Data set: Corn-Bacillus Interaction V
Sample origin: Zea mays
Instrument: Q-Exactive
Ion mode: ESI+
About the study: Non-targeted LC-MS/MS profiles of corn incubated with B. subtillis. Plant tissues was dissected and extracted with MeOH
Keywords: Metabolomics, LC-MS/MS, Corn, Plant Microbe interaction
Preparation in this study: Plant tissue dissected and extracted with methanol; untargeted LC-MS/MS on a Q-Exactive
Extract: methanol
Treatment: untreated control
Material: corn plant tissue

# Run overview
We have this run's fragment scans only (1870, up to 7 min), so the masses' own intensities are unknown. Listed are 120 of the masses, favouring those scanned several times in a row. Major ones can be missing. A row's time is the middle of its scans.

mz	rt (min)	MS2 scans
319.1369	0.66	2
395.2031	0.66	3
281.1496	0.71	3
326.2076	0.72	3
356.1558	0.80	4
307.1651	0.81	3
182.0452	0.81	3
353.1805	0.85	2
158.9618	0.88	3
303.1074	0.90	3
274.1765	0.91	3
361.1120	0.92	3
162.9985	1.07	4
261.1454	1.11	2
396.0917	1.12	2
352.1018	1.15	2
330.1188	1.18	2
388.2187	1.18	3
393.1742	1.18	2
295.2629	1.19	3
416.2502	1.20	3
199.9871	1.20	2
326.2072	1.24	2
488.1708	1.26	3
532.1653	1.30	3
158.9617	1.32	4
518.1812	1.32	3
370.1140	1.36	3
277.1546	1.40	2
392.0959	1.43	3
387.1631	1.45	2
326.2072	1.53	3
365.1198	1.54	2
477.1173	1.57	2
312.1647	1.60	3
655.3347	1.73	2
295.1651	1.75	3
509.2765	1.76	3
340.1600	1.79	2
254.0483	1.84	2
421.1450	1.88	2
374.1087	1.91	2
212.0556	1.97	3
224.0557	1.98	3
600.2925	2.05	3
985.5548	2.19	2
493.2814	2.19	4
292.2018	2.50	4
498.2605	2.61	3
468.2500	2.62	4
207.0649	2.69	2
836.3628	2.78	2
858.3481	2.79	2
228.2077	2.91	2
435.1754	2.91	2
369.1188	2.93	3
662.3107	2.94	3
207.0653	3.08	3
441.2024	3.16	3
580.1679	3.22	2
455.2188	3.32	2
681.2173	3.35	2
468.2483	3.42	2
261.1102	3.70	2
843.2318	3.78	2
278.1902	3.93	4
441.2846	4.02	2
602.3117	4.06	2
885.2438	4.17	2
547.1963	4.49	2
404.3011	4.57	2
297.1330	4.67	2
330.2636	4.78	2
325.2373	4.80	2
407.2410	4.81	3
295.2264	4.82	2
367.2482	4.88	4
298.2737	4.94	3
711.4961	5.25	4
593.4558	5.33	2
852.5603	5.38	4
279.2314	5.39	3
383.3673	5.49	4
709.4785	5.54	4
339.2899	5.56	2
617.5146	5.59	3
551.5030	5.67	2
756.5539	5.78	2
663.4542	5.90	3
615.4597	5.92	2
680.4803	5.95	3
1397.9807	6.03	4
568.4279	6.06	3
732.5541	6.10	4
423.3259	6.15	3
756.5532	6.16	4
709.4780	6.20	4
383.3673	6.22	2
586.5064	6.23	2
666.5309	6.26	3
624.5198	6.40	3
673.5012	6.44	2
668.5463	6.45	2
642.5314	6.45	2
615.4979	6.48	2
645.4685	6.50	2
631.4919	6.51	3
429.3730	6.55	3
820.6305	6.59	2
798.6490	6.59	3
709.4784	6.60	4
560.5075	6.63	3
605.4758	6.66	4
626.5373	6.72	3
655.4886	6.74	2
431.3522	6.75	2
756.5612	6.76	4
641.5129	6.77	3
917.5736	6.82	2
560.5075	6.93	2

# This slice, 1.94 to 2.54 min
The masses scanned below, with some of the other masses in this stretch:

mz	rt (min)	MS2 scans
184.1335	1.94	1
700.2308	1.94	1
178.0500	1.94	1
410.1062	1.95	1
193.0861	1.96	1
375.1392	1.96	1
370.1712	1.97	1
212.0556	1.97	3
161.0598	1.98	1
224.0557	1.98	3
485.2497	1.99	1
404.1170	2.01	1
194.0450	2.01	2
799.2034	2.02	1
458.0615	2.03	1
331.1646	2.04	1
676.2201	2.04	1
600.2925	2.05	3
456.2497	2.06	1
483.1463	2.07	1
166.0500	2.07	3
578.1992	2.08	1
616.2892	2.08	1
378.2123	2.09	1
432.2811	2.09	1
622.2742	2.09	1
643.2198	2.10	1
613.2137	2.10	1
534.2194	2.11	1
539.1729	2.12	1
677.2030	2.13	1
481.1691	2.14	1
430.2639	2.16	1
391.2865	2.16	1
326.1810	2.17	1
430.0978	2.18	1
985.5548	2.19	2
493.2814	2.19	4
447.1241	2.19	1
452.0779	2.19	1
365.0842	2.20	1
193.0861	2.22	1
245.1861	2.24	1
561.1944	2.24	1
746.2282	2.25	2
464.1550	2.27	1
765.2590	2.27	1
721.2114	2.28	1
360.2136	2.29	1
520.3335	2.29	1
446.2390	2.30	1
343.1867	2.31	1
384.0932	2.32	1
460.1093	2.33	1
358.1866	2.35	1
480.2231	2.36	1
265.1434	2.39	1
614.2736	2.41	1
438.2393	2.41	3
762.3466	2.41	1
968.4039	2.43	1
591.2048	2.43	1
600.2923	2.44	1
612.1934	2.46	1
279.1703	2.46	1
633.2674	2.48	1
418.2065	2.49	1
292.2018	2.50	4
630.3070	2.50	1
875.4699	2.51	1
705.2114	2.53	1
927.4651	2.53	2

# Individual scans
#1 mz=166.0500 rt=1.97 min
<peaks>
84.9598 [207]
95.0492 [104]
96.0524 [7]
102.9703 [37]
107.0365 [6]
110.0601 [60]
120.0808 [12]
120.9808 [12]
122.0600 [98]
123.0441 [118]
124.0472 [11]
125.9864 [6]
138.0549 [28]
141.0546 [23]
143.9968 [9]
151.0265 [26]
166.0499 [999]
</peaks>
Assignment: Composition C8H8NO3+; not identified further. Class: Benzoxazoles. May be an in-source fragment.
Assigned peaks: 166.0499 C8H8NO3+ (precursor); 151.0265 C7H5NO3+•; 138.0549 C7H8NO2+ (CO lost); 123.0441 C7H7O2+ (HNCO lost); 122.0600 C7H8NO+ (CO2 lost); 110.0601 C6H8NO+ (C2O2 lost); 95.0492 C6H7O+ (C2HNO2 lost)

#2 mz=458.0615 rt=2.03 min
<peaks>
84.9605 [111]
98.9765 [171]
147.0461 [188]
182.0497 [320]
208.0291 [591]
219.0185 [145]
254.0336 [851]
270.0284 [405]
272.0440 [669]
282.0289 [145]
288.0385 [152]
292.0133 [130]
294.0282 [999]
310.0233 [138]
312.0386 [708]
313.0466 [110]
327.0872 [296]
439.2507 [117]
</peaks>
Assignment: Neutral losses: C6H8O6 to 282.0289. No confident formula. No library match.

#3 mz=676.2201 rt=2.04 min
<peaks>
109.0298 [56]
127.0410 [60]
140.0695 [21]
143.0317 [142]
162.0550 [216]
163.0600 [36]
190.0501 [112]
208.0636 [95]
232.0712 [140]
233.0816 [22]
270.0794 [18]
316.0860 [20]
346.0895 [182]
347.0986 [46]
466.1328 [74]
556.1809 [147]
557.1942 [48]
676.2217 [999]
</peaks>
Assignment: No confident formula. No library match.

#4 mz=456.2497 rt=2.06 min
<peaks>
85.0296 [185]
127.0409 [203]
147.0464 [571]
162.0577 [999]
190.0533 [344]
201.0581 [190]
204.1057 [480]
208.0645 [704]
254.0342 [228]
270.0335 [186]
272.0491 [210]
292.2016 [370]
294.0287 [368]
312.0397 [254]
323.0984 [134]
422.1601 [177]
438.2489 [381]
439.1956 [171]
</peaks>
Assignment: Tentative composition C25H34N3O5+. Another ion of the same compound would help confirm this. Much of the strong signal is not assigned to this ion.

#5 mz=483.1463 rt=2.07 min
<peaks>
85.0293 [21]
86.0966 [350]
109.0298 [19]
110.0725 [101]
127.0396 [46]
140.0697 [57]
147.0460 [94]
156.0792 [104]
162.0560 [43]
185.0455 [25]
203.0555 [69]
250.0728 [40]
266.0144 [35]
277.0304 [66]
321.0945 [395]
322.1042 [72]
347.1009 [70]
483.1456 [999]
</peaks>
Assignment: Neutral losses: C6H10O5 to 321.0945. Small ions: 127.0396 C6H7O3+, 86.0966 C5H12N+, 85.0293 C4H5O2+. No confident formula. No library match.

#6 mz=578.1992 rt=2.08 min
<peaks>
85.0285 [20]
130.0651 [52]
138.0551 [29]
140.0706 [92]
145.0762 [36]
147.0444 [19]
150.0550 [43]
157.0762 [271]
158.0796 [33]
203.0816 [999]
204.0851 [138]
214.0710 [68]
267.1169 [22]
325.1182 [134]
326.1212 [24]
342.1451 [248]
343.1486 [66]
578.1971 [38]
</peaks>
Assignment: Small ions: 157.0762 C10H9N2+, 130.0651 C9H8N+. No confident formula. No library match.

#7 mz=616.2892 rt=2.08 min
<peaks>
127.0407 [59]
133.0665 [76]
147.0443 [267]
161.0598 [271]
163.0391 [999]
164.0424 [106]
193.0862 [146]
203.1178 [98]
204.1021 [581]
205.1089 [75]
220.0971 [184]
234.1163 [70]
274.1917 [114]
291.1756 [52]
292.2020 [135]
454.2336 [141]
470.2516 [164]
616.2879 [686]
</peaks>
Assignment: Ion C31H42N3O10+, likely [M+H]+ of C31H41N3O10; structure open.
Assigned peaks: 616.2879 C31H42N3O10+ (precursor); 454.2336 C25H32N3O5+; 292.2020 C16H26N3O2+; 291.1756 C21H23O+; 274.1917 C16H24N3O+; 220.0971 C12H14NO3+; 204.1021 C12H14NO2+; 203.1178 C12H15N2O+; 193.0862 C11H13O3+; 163.0391 C9H7O3+; 161.0598 C10H9O2+; 147.0443 C9H7O2+

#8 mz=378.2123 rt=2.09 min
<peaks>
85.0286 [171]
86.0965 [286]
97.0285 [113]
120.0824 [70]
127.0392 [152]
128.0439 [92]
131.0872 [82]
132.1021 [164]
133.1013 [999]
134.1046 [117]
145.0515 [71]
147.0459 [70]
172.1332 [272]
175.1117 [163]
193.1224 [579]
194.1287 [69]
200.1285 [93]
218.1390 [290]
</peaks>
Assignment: Tentative composition C17H32NO8+. The call may need more than this one scan.
Assigned peaks: 218.1390 C10H20NO4+; 200.1285 C10H18NO3+; 193.1224 C12H17O2+; 175.1117 C12H15O+; 172.1332 C9H18NO2+; 133.1013 C10H13+; 127.0392 C6H7O3+; 97.0285 C5H5O2+; 85.0286 C4H5O2+

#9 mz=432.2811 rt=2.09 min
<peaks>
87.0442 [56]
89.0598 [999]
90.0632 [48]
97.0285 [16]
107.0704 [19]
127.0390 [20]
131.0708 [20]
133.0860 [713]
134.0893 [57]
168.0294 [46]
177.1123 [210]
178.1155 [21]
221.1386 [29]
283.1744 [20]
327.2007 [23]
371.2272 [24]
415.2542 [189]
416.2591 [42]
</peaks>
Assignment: [M+NH4]+ of C18H38O10, probably Nonaethylene glycol, OCCOCCOCCOCCOCCOCCOCCOCCOCCO. Class: Organooxygen compounds.
Ranked candidates for C18H38O10 [M+NH4]+: Nonaethylene glycol, OCCOCCOCCOCCOCCOCCOCCOCCOCCO (0.87); not listed (0.13)
Assigned peaks: 415.2542 C18H39O10+ (NH3 lost); 177.1123 C8H17O4+ (piece *CCOCCOCCOCCO); 168.0294 C7H6NO4+; 133.0860 C6H13O3+ (piece *CCOCCOCCO); 89.0598 C4H9O2+ (piece *CCOCCO); 87.0442 C4H7O2+

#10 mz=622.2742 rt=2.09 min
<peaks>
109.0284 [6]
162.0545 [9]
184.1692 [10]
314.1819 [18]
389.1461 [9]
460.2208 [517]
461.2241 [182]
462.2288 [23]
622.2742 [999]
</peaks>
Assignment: Ion C31H41N3NaO9+, likely [M+Na]+ of C31H41N3O9; structure open.
Ranked candidates for C31H41N3O9 [M+Na]+: O=C1CC(c2ccc(OC3OC(CO)C(O)C(O)C3O)cc2)NCCCCN(C(=O)C=Cc2ccc(O)cc2)CCCN1 (in silico) (0.09); NCCCNCCCC(C(=O)C=Cc1ccc(O)cc1)N(C(=O)C=Cc1ccc(O)cc1)C1OC(CO)C(O)C(O)C1O (0.09); O=C(C=Cc1ccc(O)cc1)NCCCCNCCCNC(=O)C=Cc1ccc(OC2OC(CO)C(O)C(O)C2O)cc1 (in silico) (0.03); O=C(C=Cc1ccc(OC2OC(CO)C(O)C(O)C2O)cc1)NCCCCNCCCNC(=O)C=Cc1ccc(O)cc1 (in silico) (0.03); not listed (0.76)
Assigned peaks: 622.2742 C31H41N3NaO9+ (precursor); 460.2208 C25H31N3NaO4+

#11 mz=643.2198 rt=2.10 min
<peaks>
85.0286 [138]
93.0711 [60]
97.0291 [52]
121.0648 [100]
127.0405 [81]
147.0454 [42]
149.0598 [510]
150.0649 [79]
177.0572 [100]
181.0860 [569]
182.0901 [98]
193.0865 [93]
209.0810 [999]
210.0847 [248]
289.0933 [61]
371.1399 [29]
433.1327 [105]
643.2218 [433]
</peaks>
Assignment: Small ions: 97.0291 C5H5O2+, 85.0286 C4H5O2+. No confident formula. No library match.

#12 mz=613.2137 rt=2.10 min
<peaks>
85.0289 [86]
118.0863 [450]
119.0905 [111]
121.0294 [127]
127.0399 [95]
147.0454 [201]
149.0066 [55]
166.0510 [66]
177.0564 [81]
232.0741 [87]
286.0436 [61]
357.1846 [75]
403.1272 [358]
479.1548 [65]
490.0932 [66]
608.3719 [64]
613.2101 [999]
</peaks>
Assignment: Small ions: 127.0399 C6H7O3+, 118.0863 C5H12NO2+, 85.0289 C4H5O2+. No confident formula. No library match.

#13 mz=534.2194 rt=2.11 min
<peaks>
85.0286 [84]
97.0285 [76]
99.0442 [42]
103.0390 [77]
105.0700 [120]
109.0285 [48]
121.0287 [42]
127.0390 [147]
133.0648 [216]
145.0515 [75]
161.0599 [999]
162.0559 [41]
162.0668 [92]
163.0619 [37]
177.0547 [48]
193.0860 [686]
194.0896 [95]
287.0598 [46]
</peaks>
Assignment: Tentatively COc1cc(C=CCOC(=O)CC(C)(O)CC(=O)O)cc(OC)c1OC1OC(CO)C(O)C(O)C1O or a related isomer (C23H32O13, [M+NH4]+).
Ranked candidates for C23H32O13 [M+NH4]+: COc1cc(C=CCOC(=O)CC(C)(O)CC(=O)O)cc(OC)c1OC1OC(CO)C(O)C(O)C1O (0.15); COc1cc(C=CCO)cc(OC)c1OC1OC(COC(=O)CC(C)(O)CC(=O)O)C(O)C(O)C1O (0.06); not listed (0.79)
Assigned peaks: 287.0598 C8H15O11+; 193.0860 C11H13O3+; 177.0547 C10H9O3+; 162.0559 C9H8NO2+; 161.0599 C10H9O2+; 133.0648 C9H9O+; 127.0390 C6H7O3+; 121.0287 C7H5O2+; 109.0285 C6H5O2+; 105.0700 C8H9+; 103.0390 C4H7O3+; 99.0442 C5H7O2+; 97.0285 C5H5O2+; 85.0286 C4H5O2+

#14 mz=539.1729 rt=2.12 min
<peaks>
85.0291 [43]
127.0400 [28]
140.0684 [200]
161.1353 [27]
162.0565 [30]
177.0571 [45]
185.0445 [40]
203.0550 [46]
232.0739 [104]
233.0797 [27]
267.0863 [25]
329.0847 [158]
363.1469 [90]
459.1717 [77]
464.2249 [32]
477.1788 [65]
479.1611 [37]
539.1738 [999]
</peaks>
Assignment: Comes out with scan 13, and together they fit one molecule, C23H32O13, as [M+NH4]+ there and [M+Na]+ here. The ion is then C23H32NaO13+.

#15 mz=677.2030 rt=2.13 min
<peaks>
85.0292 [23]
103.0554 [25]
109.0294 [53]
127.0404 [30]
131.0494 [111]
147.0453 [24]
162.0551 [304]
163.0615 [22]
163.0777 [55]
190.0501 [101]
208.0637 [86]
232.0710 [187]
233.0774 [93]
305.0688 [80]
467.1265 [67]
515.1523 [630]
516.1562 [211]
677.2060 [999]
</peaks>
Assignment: Ion C30H38NaO16+, likely [M+Na]+ of C30H38O16; structure open. Class: Organooxygen compounds. Another ion of the same compound would help confirm this.
Assigned peaks: 677.2060 C30H38NaO16+ (precursor); 515.1523 C24H28NaO11+; 233.0774 C11H14NaO4+; 232.0710 C11H13NaO4+•; 131.0494 C9H7O+; 109.0294 C6H5O2+

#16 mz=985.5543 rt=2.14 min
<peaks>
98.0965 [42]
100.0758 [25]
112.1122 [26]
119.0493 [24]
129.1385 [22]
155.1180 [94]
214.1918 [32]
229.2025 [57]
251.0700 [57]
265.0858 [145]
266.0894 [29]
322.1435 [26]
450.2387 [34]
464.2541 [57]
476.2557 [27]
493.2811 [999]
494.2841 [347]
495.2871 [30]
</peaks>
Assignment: Tentative composition C56H73N8O8+.
Assigned peaks: 251.0700 C16H11O3+; 229.2025 C11H25N4O+; 155.1180 C8H15N2O+; 98.0965 C6H12N+

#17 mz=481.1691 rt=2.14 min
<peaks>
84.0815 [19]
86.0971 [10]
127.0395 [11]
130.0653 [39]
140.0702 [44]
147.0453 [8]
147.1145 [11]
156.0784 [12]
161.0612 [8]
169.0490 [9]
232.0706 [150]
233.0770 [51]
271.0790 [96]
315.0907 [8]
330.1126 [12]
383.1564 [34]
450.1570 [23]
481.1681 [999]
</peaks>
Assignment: Small ions: 130.0653 C9H8N+, 127.0395 C6H7O3+, 86.0971 C5H12N+, 84.0815 C5H10N+. No confident formula. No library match.

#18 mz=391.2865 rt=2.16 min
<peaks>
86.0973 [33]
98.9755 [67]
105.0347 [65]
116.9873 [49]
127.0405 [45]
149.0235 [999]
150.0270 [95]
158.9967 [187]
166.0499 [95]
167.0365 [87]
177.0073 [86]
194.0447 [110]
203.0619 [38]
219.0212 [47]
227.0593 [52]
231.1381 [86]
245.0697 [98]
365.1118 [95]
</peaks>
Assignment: Tentative composition C24H39O4+. Class: Benzene and substituted derivatives.
Assigned peaks: 231.1381 C15H19O2+; 149.0235 C8H5O3+

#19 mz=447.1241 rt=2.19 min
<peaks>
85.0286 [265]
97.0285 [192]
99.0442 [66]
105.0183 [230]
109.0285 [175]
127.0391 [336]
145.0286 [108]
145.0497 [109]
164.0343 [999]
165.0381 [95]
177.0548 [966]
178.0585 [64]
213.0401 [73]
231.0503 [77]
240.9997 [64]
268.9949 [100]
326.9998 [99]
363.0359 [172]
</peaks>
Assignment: Tentative composition C17H23N2O12+.
Assigned peaks: 240.9997 C9H5O8+; 231.0503 C9H11O7+; 213.0401 C9H9O6+; 177.0548 C10H9O3+; 164.0343 C8H6NO3+; 145.0497 C6H9O4+; 145.0286 C9H5O2+; 127.0391 C6H7O3+; 109.0285 C6H5O2+; 105.0183 C3H5O4+; 99.0442 C5H7O2+; 97.0285 C5H5O2+; 85.0286 C4H5O2+

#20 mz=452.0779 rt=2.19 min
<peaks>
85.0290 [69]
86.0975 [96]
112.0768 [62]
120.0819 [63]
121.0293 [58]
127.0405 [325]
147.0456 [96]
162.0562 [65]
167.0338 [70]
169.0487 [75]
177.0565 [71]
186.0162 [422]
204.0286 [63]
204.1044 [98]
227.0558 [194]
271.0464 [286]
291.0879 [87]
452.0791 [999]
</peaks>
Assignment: Ion C17H19NNaO12+, likely [M+Na]+ of C17H19NO12; structure open. Another ion of the same compound would help confirm this.
Assigned peaks: 452.0791 C17H19NNaO12+ (precursor); 291.0879 C15H15O6+; 271.0464 C11H11O8+; 227.0558 C10H11O6+; 204.0286 C10H6NO4+; 186.0162 C8H5NNaO3+; 177.0565 C13H7N+•; 169.0487 C8H9O4+; 167.0338 C8H7O4+; 162.0562 C9H8NO2+; 121.0293 C7H5O2+; 120.0819 C8H10N+; 112.0768 C6H10NO+; 86.0975 C5H12N+; 85.0290 C4H5O2+

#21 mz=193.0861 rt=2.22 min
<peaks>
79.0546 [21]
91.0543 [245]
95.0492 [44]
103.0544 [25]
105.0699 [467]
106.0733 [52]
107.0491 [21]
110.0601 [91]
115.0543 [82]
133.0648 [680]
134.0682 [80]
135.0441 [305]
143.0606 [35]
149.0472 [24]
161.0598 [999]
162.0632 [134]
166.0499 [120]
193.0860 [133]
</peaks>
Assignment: Composition C11H13O3+; not identified further. Class: Phenols. May be an in-source fragment.
Assigned peaks: 193.0860 C11H13O3+ (precursor); 161.0598 C10H9O2+ (CH4O lost); 135.0441 C8H7O2+ (C3H6O lost); 133.0648 C9H9O+ (C2H4O2 lost); 115.0543 C9H7+ (C2H6O3 lost); 105.0699 C8H9+ (C3H4O3 lost); 95.0492 C6H7O+ (C5H6O2 lost); 91.0543 C7H7+

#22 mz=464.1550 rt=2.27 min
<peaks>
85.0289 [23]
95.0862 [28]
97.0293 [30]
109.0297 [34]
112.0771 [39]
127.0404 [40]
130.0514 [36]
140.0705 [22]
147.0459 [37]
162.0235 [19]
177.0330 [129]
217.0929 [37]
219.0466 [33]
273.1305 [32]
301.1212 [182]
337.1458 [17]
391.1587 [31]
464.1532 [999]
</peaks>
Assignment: Small ions: 97.0293 C5H5O2+, 95.0862 C7H11+, 85.0289 C4H5O2+. No confident formula. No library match.

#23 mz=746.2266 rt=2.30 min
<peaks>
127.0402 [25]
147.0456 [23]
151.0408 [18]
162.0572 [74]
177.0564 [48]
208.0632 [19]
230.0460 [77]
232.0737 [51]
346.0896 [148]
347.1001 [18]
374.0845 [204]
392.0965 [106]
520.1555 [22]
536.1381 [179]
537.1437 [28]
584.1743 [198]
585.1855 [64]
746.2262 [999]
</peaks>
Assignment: Ion C33H41NNaO17+, likely [M+Na]+ of C33H41NO17; structure open. A better scan would help confirm this.
Assigned peaks: 746.2262 C33H41NNaO17+ (precursor); 584.1743 C27H31NNaO12+; 374.0845 C16H17NNaO8+; 346.0896 C15H17NNaO7+; 232.0737 C14H11NNaO+; 230.0460 C12H8NO4+; 177.0564 C13H7N+•; 127.0402 C7H6NNa+•

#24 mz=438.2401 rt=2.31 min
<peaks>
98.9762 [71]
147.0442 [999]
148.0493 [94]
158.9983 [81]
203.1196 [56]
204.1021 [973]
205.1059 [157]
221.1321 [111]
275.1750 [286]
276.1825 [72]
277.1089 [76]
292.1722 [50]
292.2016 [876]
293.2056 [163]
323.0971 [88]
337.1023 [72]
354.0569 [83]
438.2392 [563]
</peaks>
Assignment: [M+H]+ of C25H31N3O4. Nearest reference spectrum Dicoumaroyl Spermidine, O=C(C=Cc1ccc(O)cc1)NCCCCNCCCNC(=O)C=Cc1ccc(O)cc1; the fit is partial, so an isomer is as likely. Belongs to Benzene and substituted derivatives.
Assigned peaks: 438.2392 C25H32N3O4+ (precursor); 292.2016 C16H26N3O2+; 275.1750 C16H23N2O2+; 204.1021 C12H14NO2+; 147.0442 C9H7O2+

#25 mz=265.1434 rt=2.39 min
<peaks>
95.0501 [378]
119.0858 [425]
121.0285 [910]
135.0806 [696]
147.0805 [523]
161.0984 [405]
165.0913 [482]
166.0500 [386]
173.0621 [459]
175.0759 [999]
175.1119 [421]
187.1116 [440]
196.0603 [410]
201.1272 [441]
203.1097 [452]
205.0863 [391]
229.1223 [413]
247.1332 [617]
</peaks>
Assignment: Neutral losses: H2O to 247.1332, 2 H2O to 229.1223, CH2O2 + H2O to 201.1272, C6H10O4 to 119.0858. Small ions: 119.0858 C9H11+, 95.0501 C6H7O+. No confident formula. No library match.

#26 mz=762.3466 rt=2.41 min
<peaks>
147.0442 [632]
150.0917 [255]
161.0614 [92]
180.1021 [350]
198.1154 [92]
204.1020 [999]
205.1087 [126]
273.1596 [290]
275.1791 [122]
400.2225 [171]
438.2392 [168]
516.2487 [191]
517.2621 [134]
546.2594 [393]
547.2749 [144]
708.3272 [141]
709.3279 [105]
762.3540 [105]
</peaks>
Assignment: Ion C37H52N3O14+, likely [M+H]+ of C37H51N3O14; structure open.
Assigned peaks: 762.3540 C37H52N3O14+ (precursor); 709.3279 C35H51NO14+•; 708.3272 C35H50NO14+ (C2H2N2 lost); 438.2392 C25H32N3O4+; 400.2225 C22H30N3O4+; 275.1791 C21H23+; 273.1596 C16H21N2O2+; 205.1087 C12H15NO2+•; 204.1020 C12H14NO2+; 180.1021 C10H14NO2+; 150.0917 C9H12NO+; 147.0442 C9H7O2+

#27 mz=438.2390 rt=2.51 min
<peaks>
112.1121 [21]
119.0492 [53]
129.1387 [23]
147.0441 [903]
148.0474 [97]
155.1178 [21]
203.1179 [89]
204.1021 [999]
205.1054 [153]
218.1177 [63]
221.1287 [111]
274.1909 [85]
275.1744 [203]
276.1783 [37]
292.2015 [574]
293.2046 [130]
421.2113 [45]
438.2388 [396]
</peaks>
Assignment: Level 2: Dicoumaroyl Spermidine | C25H31N3O4 | [M+H]+ | O=C(C=Cc1ccc(O)cc1)NCCCCNCCCNC(=O)C=Cc1ccc(O)cc1. (Benzene and substituted derivatives).
Assigned peaks: 438.2388 C25H32N3O4+ (precursor); 421.2113 C25H29N2O4+ (NH3 lost); 292.2015 C16H26N3O2+; 275.1744 C16H23N2O2+; 274.1909 C16H24N3O+; 221.1287 C12H17N2O2+ (piece *NCCCNC(=O)C=Cc1ccc(O)cc1); 204.1021 C12H14NO2+ (piece *CCCNC(=O)C=Cc1ccc(O)cc1); 203.1179 C12H15N2O+; 147.0441 C9H7O2+ coumaroyl acylium; 129.1387 C7H17N2+; 119.0492 C8H7O+ (piece *C=Cc1ccc(O)cc1)

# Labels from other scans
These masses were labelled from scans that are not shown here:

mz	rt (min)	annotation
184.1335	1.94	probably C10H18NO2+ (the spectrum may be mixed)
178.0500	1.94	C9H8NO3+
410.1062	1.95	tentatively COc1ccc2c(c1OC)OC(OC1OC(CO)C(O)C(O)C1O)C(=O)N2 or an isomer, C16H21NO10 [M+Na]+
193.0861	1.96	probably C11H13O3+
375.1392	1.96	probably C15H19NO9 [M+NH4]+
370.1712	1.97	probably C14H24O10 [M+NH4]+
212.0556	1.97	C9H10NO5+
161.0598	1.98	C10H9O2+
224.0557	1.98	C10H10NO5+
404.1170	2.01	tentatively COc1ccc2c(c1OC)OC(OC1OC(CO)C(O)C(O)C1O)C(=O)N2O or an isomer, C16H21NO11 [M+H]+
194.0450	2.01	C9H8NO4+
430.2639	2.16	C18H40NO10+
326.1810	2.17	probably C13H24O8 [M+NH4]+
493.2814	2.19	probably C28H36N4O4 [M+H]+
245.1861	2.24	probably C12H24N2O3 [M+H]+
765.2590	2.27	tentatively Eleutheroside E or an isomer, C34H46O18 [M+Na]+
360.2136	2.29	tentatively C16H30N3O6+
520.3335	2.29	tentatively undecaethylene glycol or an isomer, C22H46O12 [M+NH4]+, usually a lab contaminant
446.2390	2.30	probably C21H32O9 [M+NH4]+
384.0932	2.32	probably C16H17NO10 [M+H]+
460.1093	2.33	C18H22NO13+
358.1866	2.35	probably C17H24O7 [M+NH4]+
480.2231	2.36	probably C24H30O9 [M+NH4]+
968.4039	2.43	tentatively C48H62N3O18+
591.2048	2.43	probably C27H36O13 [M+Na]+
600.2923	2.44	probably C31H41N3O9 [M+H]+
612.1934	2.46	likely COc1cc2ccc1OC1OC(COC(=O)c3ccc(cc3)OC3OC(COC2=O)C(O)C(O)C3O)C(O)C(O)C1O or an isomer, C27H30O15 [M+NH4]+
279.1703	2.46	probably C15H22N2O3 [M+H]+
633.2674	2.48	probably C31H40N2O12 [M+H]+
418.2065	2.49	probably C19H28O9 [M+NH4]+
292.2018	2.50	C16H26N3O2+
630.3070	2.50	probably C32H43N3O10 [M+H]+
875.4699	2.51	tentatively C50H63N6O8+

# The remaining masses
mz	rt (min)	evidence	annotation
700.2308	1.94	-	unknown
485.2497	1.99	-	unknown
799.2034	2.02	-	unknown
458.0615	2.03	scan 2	unknown
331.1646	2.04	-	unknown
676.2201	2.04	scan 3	unknown
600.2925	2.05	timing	probably [M+H]+ of the molecule that gives 622.2742 (C31H41N3O9)
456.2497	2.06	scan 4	tentatively C25H34N3O5+ (the spectrum may be mixed)
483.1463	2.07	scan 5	unknown
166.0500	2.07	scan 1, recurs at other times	C8H8NO3+ (perhaps background, or a peak's tail)
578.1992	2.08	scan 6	unknown
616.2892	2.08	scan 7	probably C31H41N3O10 [M+H]+
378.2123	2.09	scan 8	tentatively C17H32NO8+
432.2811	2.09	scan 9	likely Nonaethylene glycol, C18H38O10 [M+NH4]+, usually a lab contaminant
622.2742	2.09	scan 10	probably C31H41N3O9 [M+Na]+
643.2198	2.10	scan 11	unknown
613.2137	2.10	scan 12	unknown
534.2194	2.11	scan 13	tentatively COc1cc(C=CCOC(=O)CC(C)(O)CC(=O)O)cc(OC)c1OC1OC(CO)C(O)C(O)C1O or an isomer, C23H32O13 [M+NH4]+
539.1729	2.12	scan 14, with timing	probably [M+Na]+ of the molecule that gives 534.2194 (C23H32O13)
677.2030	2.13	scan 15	probably C30H38O16 [M+Na]+
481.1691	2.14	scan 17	unknown
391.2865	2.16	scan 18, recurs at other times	tentatively C24H39O4+ (perhaps background, or a peak's tail)
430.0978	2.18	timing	probably [M+H]+ of the molecule that gives 452.0779 (C17H19NO12)
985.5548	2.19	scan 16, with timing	probably [2M+H]+ of the molecule that gives 493.2814 (C28H36N4O4)
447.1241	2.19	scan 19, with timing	probably [M+NH4]+ of the molecule that gives 452.0779 (C17H19NO12)
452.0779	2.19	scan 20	probably C17H19NO12 [M+Na]+
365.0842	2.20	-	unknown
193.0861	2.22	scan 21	C11H13O3+
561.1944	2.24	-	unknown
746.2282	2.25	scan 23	probably C33H41NO17 [M+Na]+
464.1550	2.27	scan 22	unknown
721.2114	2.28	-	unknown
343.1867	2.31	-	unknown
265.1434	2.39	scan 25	unknown
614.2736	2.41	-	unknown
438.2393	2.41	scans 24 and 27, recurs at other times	putatively Dicoumaroyl Spermidine, C25H31N3O4 [M+H]+ (perhaps background, or a peak's tail)
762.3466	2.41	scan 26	probably C37H51N3O14 [M+H]+
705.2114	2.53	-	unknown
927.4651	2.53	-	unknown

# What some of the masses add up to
- At 2.09 min, 2 masses probably come from one molecule, C31H41N3O9: 622.2742 [M+Na]+ and 600.2925 [M+H]+.
- At 2.11 min, 2 masses probably come from one molecule, tentatively COc1cc(C=CCOC(=O)CC(C)(O)CC(=O)O)cc(OC)c1OC1OC(CO)C(O)C(O)C1O or an isomer (C23H32O13): 534.2194 [M+NH4]+ and 539.1729 [M+Na]+.
- At 2.19 min, 2 masses probably come from one molecule, C28H36N4O4: 493.2814 [M+H]+ and 985.5548 [2M+H]+.
- At 2.19 min, 3 masses probably come from one molecule, C17H19NO12: 452.0779 [M+Na]+, 430.0978 [M+H]+ and 447.1241 [M+NH4]+.